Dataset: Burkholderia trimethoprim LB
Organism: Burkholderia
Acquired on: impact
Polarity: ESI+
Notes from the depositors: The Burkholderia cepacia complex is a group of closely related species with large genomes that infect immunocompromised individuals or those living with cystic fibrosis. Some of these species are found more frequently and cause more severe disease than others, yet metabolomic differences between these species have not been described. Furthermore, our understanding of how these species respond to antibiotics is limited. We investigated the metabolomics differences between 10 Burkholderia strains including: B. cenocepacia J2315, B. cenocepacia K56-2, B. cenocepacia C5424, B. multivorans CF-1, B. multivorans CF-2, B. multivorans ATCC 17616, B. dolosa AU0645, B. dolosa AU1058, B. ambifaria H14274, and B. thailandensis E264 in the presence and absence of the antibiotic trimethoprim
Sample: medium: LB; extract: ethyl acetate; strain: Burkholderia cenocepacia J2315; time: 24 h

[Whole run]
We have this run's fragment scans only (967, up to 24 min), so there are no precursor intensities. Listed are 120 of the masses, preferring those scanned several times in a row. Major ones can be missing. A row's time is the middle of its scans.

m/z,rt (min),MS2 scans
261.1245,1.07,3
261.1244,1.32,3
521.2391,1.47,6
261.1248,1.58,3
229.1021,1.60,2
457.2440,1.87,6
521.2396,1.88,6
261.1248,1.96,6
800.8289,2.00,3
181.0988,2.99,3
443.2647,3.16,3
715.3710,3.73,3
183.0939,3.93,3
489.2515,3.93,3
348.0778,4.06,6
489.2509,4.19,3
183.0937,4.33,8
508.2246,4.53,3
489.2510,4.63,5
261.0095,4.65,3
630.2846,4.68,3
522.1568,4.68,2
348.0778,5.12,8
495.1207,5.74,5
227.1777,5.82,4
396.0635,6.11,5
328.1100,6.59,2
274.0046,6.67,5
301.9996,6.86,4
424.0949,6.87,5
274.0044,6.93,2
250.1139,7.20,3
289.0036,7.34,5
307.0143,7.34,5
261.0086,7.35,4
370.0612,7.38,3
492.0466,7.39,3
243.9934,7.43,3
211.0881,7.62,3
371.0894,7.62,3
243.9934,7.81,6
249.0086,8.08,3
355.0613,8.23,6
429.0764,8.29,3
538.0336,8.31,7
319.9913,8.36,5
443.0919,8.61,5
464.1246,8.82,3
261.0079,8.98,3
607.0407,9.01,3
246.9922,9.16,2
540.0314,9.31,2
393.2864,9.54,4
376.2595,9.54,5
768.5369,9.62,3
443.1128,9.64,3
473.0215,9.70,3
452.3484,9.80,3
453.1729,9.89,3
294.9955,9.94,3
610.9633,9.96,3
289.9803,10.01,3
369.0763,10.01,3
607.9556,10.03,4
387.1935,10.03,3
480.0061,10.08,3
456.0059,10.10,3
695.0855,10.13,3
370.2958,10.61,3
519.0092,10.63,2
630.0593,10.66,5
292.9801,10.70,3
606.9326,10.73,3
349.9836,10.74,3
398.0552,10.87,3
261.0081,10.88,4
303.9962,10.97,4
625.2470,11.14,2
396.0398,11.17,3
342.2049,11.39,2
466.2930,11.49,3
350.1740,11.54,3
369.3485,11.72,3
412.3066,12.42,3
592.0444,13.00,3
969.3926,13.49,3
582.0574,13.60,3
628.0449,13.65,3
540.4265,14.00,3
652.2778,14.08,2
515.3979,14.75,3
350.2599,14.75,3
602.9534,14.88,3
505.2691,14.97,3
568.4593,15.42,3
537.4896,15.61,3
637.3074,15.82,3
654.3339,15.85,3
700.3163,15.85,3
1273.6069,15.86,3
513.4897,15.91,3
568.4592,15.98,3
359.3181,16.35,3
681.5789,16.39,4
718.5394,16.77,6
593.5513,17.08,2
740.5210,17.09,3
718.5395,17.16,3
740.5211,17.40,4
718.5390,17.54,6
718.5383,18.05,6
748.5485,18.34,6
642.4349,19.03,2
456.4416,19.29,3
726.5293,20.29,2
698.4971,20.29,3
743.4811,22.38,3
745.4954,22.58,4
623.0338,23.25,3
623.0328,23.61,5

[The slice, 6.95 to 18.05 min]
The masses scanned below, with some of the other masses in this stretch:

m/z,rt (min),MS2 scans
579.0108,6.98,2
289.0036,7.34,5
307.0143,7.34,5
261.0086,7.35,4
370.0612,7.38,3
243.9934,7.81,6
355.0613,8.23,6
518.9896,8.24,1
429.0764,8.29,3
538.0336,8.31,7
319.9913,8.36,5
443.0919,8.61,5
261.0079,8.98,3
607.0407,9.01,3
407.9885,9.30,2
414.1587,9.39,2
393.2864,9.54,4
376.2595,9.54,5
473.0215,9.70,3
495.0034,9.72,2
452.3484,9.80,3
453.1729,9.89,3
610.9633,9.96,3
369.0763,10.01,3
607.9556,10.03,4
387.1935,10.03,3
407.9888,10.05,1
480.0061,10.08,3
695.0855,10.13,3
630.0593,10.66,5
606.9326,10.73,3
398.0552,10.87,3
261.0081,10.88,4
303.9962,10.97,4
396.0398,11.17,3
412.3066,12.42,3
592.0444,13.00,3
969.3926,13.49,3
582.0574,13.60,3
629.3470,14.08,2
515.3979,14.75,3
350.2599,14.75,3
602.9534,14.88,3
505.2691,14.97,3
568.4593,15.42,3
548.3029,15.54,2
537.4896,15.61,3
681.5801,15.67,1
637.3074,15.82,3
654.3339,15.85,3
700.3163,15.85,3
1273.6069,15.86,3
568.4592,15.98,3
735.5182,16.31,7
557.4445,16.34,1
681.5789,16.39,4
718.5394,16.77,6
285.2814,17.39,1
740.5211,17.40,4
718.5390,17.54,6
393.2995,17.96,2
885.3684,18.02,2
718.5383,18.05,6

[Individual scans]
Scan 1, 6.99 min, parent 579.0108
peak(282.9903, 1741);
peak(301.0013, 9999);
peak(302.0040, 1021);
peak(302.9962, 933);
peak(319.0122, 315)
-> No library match. Ranked ion formulas (unconfirmed): C19H15O21+, score 0.14.

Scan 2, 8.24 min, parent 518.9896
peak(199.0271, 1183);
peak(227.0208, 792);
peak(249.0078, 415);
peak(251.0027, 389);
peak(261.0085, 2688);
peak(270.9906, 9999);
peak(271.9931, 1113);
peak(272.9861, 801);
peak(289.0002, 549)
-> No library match. Ranked ion formulas (unconfirmed): C15H12NaO19+, score 0.14.

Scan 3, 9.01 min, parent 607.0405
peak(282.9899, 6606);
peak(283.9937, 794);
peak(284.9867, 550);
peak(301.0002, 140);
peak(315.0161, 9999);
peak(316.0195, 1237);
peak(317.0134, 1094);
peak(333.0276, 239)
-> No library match. Ranked ion formulas (unconfirmed): C21H19O21+, score 0.14.

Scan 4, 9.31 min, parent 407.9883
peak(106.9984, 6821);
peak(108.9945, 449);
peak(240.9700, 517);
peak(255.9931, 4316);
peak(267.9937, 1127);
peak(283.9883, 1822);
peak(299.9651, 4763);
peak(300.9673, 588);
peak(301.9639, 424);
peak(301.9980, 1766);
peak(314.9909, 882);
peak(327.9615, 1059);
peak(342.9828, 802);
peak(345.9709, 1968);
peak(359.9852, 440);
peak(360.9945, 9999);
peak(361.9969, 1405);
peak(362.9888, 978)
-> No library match. Ranked ion formulas (unconfirmed): C12H10NO13S+, score 0.08.

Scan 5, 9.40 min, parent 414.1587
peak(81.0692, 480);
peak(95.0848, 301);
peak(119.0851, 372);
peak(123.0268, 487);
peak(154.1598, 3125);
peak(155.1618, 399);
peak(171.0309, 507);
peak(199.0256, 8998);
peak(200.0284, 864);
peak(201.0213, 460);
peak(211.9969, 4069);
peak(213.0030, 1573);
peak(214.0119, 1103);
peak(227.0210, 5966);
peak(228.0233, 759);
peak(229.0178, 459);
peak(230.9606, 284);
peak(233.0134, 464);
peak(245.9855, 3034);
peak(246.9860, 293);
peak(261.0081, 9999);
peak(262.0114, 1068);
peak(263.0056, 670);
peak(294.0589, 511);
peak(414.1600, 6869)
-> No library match. Ranked ion formulas (unconfirmed): C19H28NO7S+, score 0.13. Fragments with one fitting formula: 154.1598 C10H20N+.

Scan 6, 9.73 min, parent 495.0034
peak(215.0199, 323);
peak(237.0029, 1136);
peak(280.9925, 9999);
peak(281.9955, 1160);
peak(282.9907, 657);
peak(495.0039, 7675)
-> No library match. Ranked ion formulas (unconfirmed): C17H12NaO16+, score 0.09.

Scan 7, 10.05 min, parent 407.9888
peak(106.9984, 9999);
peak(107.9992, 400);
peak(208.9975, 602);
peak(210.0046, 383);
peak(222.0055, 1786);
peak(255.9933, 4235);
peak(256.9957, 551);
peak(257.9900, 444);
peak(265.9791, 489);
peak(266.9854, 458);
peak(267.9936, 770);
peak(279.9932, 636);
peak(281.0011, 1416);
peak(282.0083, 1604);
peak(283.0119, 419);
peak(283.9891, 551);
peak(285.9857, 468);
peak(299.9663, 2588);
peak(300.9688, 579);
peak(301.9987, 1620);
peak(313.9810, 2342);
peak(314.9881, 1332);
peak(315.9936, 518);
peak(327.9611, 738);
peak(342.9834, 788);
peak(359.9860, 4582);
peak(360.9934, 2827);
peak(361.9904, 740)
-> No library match. Ranked ion formulas (unconfirmed): C12H10NO13S+, score 0.09. Precursor loses CH4S to 359.9860.

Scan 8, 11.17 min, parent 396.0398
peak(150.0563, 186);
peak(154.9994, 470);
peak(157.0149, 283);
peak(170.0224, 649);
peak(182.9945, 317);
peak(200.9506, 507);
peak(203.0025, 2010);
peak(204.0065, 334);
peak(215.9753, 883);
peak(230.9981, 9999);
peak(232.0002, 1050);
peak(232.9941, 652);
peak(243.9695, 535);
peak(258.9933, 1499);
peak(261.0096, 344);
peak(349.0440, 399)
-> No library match. Ranked ion formulas (unconfirmed): C16H14NO9S+, score 0.66. Under C16H14NO9S+: peaks explained: 258.9933 C9H7O7S+, 230.9981 C8H7O6S+, 203.0025 C7H7O5S+.

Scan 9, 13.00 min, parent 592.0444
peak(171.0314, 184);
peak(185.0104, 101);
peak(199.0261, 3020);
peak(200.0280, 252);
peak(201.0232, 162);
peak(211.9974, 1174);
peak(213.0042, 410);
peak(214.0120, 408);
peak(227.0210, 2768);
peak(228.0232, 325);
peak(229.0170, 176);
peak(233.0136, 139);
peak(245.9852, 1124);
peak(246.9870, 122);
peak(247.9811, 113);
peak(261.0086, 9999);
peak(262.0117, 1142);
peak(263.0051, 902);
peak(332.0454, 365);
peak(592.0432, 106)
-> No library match. Ranked ion formulas (unconfirmed): C20H18NO20+, score 0.08.

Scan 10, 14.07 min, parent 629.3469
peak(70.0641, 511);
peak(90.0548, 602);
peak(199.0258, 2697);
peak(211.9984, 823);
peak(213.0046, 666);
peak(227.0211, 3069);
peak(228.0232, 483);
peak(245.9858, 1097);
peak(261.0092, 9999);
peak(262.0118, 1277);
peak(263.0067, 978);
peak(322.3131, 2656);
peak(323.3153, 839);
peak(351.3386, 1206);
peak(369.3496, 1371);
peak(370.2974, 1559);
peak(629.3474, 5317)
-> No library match. No confident formula. Fragments with one fitting formula: 90.0548 C3H8NO2+, 70.0641 C4H8N+.

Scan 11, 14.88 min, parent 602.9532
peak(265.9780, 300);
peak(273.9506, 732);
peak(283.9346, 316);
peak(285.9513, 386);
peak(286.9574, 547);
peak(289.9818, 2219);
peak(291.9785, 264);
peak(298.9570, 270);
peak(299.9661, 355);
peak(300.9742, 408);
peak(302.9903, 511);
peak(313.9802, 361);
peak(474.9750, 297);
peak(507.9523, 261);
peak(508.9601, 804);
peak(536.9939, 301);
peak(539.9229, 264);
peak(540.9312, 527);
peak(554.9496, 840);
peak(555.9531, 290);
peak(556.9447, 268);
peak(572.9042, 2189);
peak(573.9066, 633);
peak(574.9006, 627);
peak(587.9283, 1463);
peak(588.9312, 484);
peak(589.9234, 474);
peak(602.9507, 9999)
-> Likely inorganic or metal-containing ion.

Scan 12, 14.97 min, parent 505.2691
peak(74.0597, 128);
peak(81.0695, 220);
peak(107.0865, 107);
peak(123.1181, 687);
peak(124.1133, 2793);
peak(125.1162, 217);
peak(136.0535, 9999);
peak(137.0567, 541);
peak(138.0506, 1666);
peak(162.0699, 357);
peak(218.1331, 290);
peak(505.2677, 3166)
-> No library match. No confident formula. Fragments with one fitting formula: 124.1133 C8H14N+, 123.1181 C9H15+.

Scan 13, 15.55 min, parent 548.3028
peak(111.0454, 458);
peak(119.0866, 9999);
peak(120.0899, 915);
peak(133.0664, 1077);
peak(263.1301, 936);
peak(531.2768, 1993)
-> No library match. Ranked ion formulas (unconfirmed): C28H47NNaO6S+, score 0.19; C28H42N3O8+, score 0.12. Precursor loses NH3 to 531.2768.

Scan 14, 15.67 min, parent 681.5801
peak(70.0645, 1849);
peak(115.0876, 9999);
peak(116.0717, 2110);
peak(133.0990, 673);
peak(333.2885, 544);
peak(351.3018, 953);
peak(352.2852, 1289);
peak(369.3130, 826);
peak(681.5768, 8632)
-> [M+H]+ of C40H76N2O6; a weak lead is CCCCCCCCCCCCCC(CC(=O)NC(CCCN)C(=O)O)OC(=O)CC(O)CCCCCCCC1CC1CCCCCC or something close to it.
Peak formulas, by exact mass:
  681.5768 = C40H77N2O6+ (precursor)
  352.2852 = C21H38NO3+
  351.3018 = C21H39N2O2+
  133.0990 = C5H13N2O2+
  116.0717 = C5H10NO2+
  115.0876 = C5H11N2O+
  70.0645 = C4H8N+

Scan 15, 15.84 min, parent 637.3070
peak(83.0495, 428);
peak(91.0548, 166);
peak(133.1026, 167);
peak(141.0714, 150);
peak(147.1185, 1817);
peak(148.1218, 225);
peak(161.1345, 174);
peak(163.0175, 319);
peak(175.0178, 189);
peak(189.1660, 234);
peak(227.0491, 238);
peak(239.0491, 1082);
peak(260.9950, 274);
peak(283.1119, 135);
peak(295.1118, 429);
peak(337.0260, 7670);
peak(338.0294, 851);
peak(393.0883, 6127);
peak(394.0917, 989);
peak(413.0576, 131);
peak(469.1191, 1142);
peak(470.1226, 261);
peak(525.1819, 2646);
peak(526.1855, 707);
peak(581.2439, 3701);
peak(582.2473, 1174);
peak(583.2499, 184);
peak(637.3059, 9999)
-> Best ion formula, uncertain: C33H51O8P2+.
Peak formulas, by exact mass:
  637.3059 = C33H51O8P2+ (precursor)
  581.2439 = C29H43O8P2+ (loss of C4H8)
  525.1819 = C25H35O8P2+
  469.1191 = C21H27O8P2+
  393.0883 = C15H23O8P2+
  147.1185 = C11H15+
  83.0495 = C5H7O+

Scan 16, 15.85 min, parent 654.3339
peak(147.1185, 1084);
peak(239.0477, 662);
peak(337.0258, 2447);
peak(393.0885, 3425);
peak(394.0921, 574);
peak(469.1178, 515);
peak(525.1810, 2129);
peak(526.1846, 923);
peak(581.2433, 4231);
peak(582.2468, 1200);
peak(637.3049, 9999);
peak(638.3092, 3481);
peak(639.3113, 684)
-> Best ion formula, uncertain: C33H54NO8P2+. A better scan would help confirm this.
Peak formulas, by exact mass:
  637.3049 = C33H51O8P2+ (loss of NH3)
  581.2433 = C29H43O8P2+ (loss of C4H11N)
  525.1810 = C25H35O8P2+
  469.1178 = C21H27O8P2+
  393.0885 = C15H23O8P2+
  147.1185 = C11H15+

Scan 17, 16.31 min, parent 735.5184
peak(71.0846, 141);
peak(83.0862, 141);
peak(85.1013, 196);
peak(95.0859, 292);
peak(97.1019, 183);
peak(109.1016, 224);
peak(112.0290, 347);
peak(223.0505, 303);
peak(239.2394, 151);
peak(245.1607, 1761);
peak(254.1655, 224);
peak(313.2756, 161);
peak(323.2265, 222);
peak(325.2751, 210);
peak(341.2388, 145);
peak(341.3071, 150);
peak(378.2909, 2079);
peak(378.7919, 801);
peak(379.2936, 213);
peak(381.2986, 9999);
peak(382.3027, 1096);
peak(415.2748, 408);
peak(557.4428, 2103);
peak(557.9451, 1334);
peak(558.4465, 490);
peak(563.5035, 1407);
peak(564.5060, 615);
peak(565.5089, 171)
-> Best ion formula, uncertain: C39H76O10P+.
Peak formulas, by exact mass:
  557.4428 = C32H61O7+
  415.2748 = C22H39O7+
  381.2986 = C23H41O4+

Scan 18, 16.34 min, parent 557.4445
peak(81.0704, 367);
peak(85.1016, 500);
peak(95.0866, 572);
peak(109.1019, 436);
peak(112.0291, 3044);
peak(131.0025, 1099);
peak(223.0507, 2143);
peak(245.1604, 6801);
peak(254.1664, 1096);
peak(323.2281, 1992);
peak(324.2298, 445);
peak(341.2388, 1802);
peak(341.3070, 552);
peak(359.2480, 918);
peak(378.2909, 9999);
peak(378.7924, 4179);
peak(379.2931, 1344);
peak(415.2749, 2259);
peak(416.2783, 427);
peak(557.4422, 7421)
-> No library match. No confident formula. Fragments with one fitting formula: 95.0866 C7H11+, 85.1016 C6H13+.

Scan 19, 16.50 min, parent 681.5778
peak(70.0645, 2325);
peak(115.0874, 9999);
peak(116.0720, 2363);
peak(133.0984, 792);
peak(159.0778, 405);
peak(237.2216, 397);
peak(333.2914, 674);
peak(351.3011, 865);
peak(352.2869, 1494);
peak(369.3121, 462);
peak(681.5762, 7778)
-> [M+H]+ of C40H76N2O6; a weak lead is CCCCCCCCCCCCCC(CC(=O)NC(CCCN)C(=O)O)OC(=O)CC(O)CCCCCCCC1CC1CCCCCC or something close to it. Likely class: Carboxylic acids and derivatives.
Peak formulas, by exact mass:
  681.5762 = C40H77N2O6+ (precursor)
  369.3121 = C21H41N2O3+
  352.2869 = C21H38NO3+
  351.3011 = C21H39N2O2+
  333.2914 = C21H37N2O+
  159.0778 = C6H11N2O3+
  133.0984 = C5H13N2O2+
  116.0720 = C5H10NO2+
  115.0874 = C5H11N2O+
  70.0645 = C4H8N+

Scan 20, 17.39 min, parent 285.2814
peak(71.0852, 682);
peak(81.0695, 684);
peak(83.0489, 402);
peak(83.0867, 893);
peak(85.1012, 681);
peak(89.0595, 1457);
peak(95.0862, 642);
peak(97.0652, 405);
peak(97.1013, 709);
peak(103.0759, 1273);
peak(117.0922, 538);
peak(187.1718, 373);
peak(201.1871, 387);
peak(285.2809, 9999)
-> [M+H]+ of C18H36O2; a weak lead is stearic acid, CCCCCCCCCCCCCCCCCC(=O)O or something close to it.
Peak formulas, by exact mass:
  285.2809 = C18H37O2+ (precursor)
  201.1871 = C12H25O2+ (loss of C6H12)
  187.1718 = C11H23O2+ (loss of C7H14)
  117.0922 = C6H13O2+
  103.0759 = C5H11O2+
  97.1013 = C7H13+
  97.0652 = C6H9O+
  95.0862 = C7H11+
  85.1012 = C6H13+
  83.0867 = C6H11+
  83.0489 = C5H7O+
  81.0695 = C6H9+
  71.0852 = C5H11+

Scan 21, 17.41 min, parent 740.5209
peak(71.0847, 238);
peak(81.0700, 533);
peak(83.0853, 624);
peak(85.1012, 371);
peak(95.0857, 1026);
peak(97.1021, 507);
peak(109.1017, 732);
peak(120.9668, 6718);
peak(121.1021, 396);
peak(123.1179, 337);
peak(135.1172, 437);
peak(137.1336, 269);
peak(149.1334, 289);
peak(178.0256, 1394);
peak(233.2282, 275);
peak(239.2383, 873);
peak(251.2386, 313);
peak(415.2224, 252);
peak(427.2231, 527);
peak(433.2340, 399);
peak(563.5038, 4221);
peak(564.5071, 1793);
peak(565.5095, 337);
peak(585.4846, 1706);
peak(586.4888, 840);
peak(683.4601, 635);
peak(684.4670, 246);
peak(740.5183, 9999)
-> The ion is C39H76NNaO8P+.
Peak formulas, by exact mass:
  740.5183 = C39H76NNaO8P+ (precursor)
  683.4601 = C36H69NaO8P+ (loss of C3H7N)
  427.2231 = C20H37NaO6P+
  239.2383 = C16H31O+
  233.2282 = C17H29+
  149.1334 = C11H17+
  137.1336 = C10H17+
  135.1172 = C10H15+
  123.1179 = C9H15+
  121.1021 = C9H13+
  109.1017 = C8H13+
  97.1021 = C7H13+
  95.0857 = C7H11+
  85.1012 = C6H13+
  83.0853 = C6H11+
  81.0700 = C6H9+

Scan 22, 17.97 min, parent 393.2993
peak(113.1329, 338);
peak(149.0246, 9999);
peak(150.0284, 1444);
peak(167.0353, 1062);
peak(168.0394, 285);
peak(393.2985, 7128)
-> Likely formula C22H42O4 ([M+Na]+, ion C22H42NaO4+).

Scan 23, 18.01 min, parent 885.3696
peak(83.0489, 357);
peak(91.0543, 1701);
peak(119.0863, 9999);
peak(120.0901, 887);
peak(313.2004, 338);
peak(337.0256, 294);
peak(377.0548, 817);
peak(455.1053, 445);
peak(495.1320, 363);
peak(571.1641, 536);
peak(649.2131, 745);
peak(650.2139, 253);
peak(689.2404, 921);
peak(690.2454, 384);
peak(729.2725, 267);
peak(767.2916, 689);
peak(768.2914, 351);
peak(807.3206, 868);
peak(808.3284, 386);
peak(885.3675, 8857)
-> Best ion formula, uncertain: C53H59O8P2+. A better scan would help confirm this.
Peak formulas, by exact mass:
  885.3675 = C53H59O8P2+ (precursor)
  807.3206 = C47H53O8P2+ (loss of C6H6)
  119.0863 = C9H11+
  91.0543 = C7H7+
Candidates for C53H58O8P2 [M+H]+, with the chance of each:
  36% CC(C)(c1ccccc1)c1ccc(OP2(=O)OCC3(CO2)COP(=O)(Oc2ccc(C(C)(C)c4ccccc4)cc2C(C)(C)c2ccccc2)OC3)c(C(C)(C)c2ccccc2)c1
  64% other

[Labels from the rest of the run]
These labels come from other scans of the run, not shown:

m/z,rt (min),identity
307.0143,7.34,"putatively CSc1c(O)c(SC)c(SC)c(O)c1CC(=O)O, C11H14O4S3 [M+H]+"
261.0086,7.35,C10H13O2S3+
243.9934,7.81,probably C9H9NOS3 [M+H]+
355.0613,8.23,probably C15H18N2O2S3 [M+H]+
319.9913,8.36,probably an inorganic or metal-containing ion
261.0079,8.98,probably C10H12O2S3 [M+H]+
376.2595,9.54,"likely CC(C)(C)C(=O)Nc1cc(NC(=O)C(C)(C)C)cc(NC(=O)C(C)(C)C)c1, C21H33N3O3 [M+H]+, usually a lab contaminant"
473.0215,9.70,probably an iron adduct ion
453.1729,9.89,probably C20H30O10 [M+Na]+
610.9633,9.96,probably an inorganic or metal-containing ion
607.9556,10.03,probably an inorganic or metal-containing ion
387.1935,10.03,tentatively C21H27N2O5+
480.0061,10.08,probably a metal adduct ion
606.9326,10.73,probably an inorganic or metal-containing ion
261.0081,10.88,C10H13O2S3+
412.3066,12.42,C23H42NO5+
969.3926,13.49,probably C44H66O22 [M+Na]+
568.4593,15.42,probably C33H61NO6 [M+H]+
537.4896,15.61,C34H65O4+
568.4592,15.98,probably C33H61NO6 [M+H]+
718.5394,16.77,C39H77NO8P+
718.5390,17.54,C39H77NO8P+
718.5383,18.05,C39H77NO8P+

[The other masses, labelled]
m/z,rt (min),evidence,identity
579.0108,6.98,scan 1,not assigned
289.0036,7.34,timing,probably [M+H-H2O]+ of the molecule that gives 307.0143 (putatively CSc1c(O)c(SC)c(SC)c(O)c1CC(=O)O)
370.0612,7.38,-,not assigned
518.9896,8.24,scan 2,not assigned
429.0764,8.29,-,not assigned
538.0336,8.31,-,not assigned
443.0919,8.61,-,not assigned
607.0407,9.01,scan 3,not assigned
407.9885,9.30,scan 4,not assigned
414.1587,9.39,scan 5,not assigned
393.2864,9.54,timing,"probably [M+NH4]+ of the molecule that gives 376.2595 (C21H33N3O3), usually a lab contaminant"
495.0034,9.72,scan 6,not assigned
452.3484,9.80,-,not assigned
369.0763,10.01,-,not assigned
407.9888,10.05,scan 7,not assigned
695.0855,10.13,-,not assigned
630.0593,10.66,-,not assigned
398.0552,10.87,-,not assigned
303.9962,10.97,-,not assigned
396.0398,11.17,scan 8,not assigned
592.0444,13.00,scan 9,not assigned
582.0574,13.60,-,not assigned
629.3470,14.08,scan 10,not assigned
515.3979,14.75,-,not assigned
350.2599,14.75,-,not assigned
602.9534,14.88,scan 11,probably an inorganic or metal-containing ion
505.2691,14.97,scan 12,not assigned
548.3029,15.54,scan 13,not assigned
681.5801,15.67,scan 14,"tentatively CCCCCCCCCCCCCC(CC(=O)NC(CCCN)C(=O)O)OC(=O)CC(O)CCCCCCCC1CC1CCCCCC or an isomer, C40H76N2O6 [M+H]+"
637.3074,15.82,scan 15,tentatively C33H51O8P2+
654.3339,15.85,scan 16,tentatively C33H54NO8P2+
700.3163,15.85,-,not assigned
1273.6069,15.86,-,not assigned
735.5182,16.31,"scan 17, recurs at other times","tentatively C39H76O10P+ (perhaps background, or a peak's tail)"
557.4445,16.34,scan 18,not assigned
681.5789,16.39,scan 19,"tentatively CCCCCCCCCCCCCC(CC(=O)NC(CCCN)C(=O)O)OC(=O)CC(O)CCCCCCCC1CC1CCCCCC or an isomer, C40H76N2O6 [M+H]+"
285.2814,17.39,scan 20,"tentatively stearic acid or an isomer, C18H36O2 [M+H]+"
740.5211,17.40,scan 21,C39H76NNaO8P+
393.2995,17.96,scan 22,probably C22H42O4 [M+Na]+
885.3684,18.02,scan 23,tentatively C53H59O8P2+

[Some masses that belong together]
- At 7.34 min, 2 masses probably come from one molecule, putatively CSc1c(O)c(SC)c(SC)c(O)c1CC(=O)O (C11H14O4S3): 307.0143 [M+H]+ and 289.0036 [M+H-H2O]+.
- At 9.54 min, 2 masses probably come from one molecule, likely CC(C)(C)C(=O)Nc1cc(NC(=O)C(C)(C)C)cc(NC(=O)C(C)(C)C)c1 (C21H33N3O3), usually a lab contaminant: 376.2595 [M+H]+ and 393.2864 [M+NH4]+.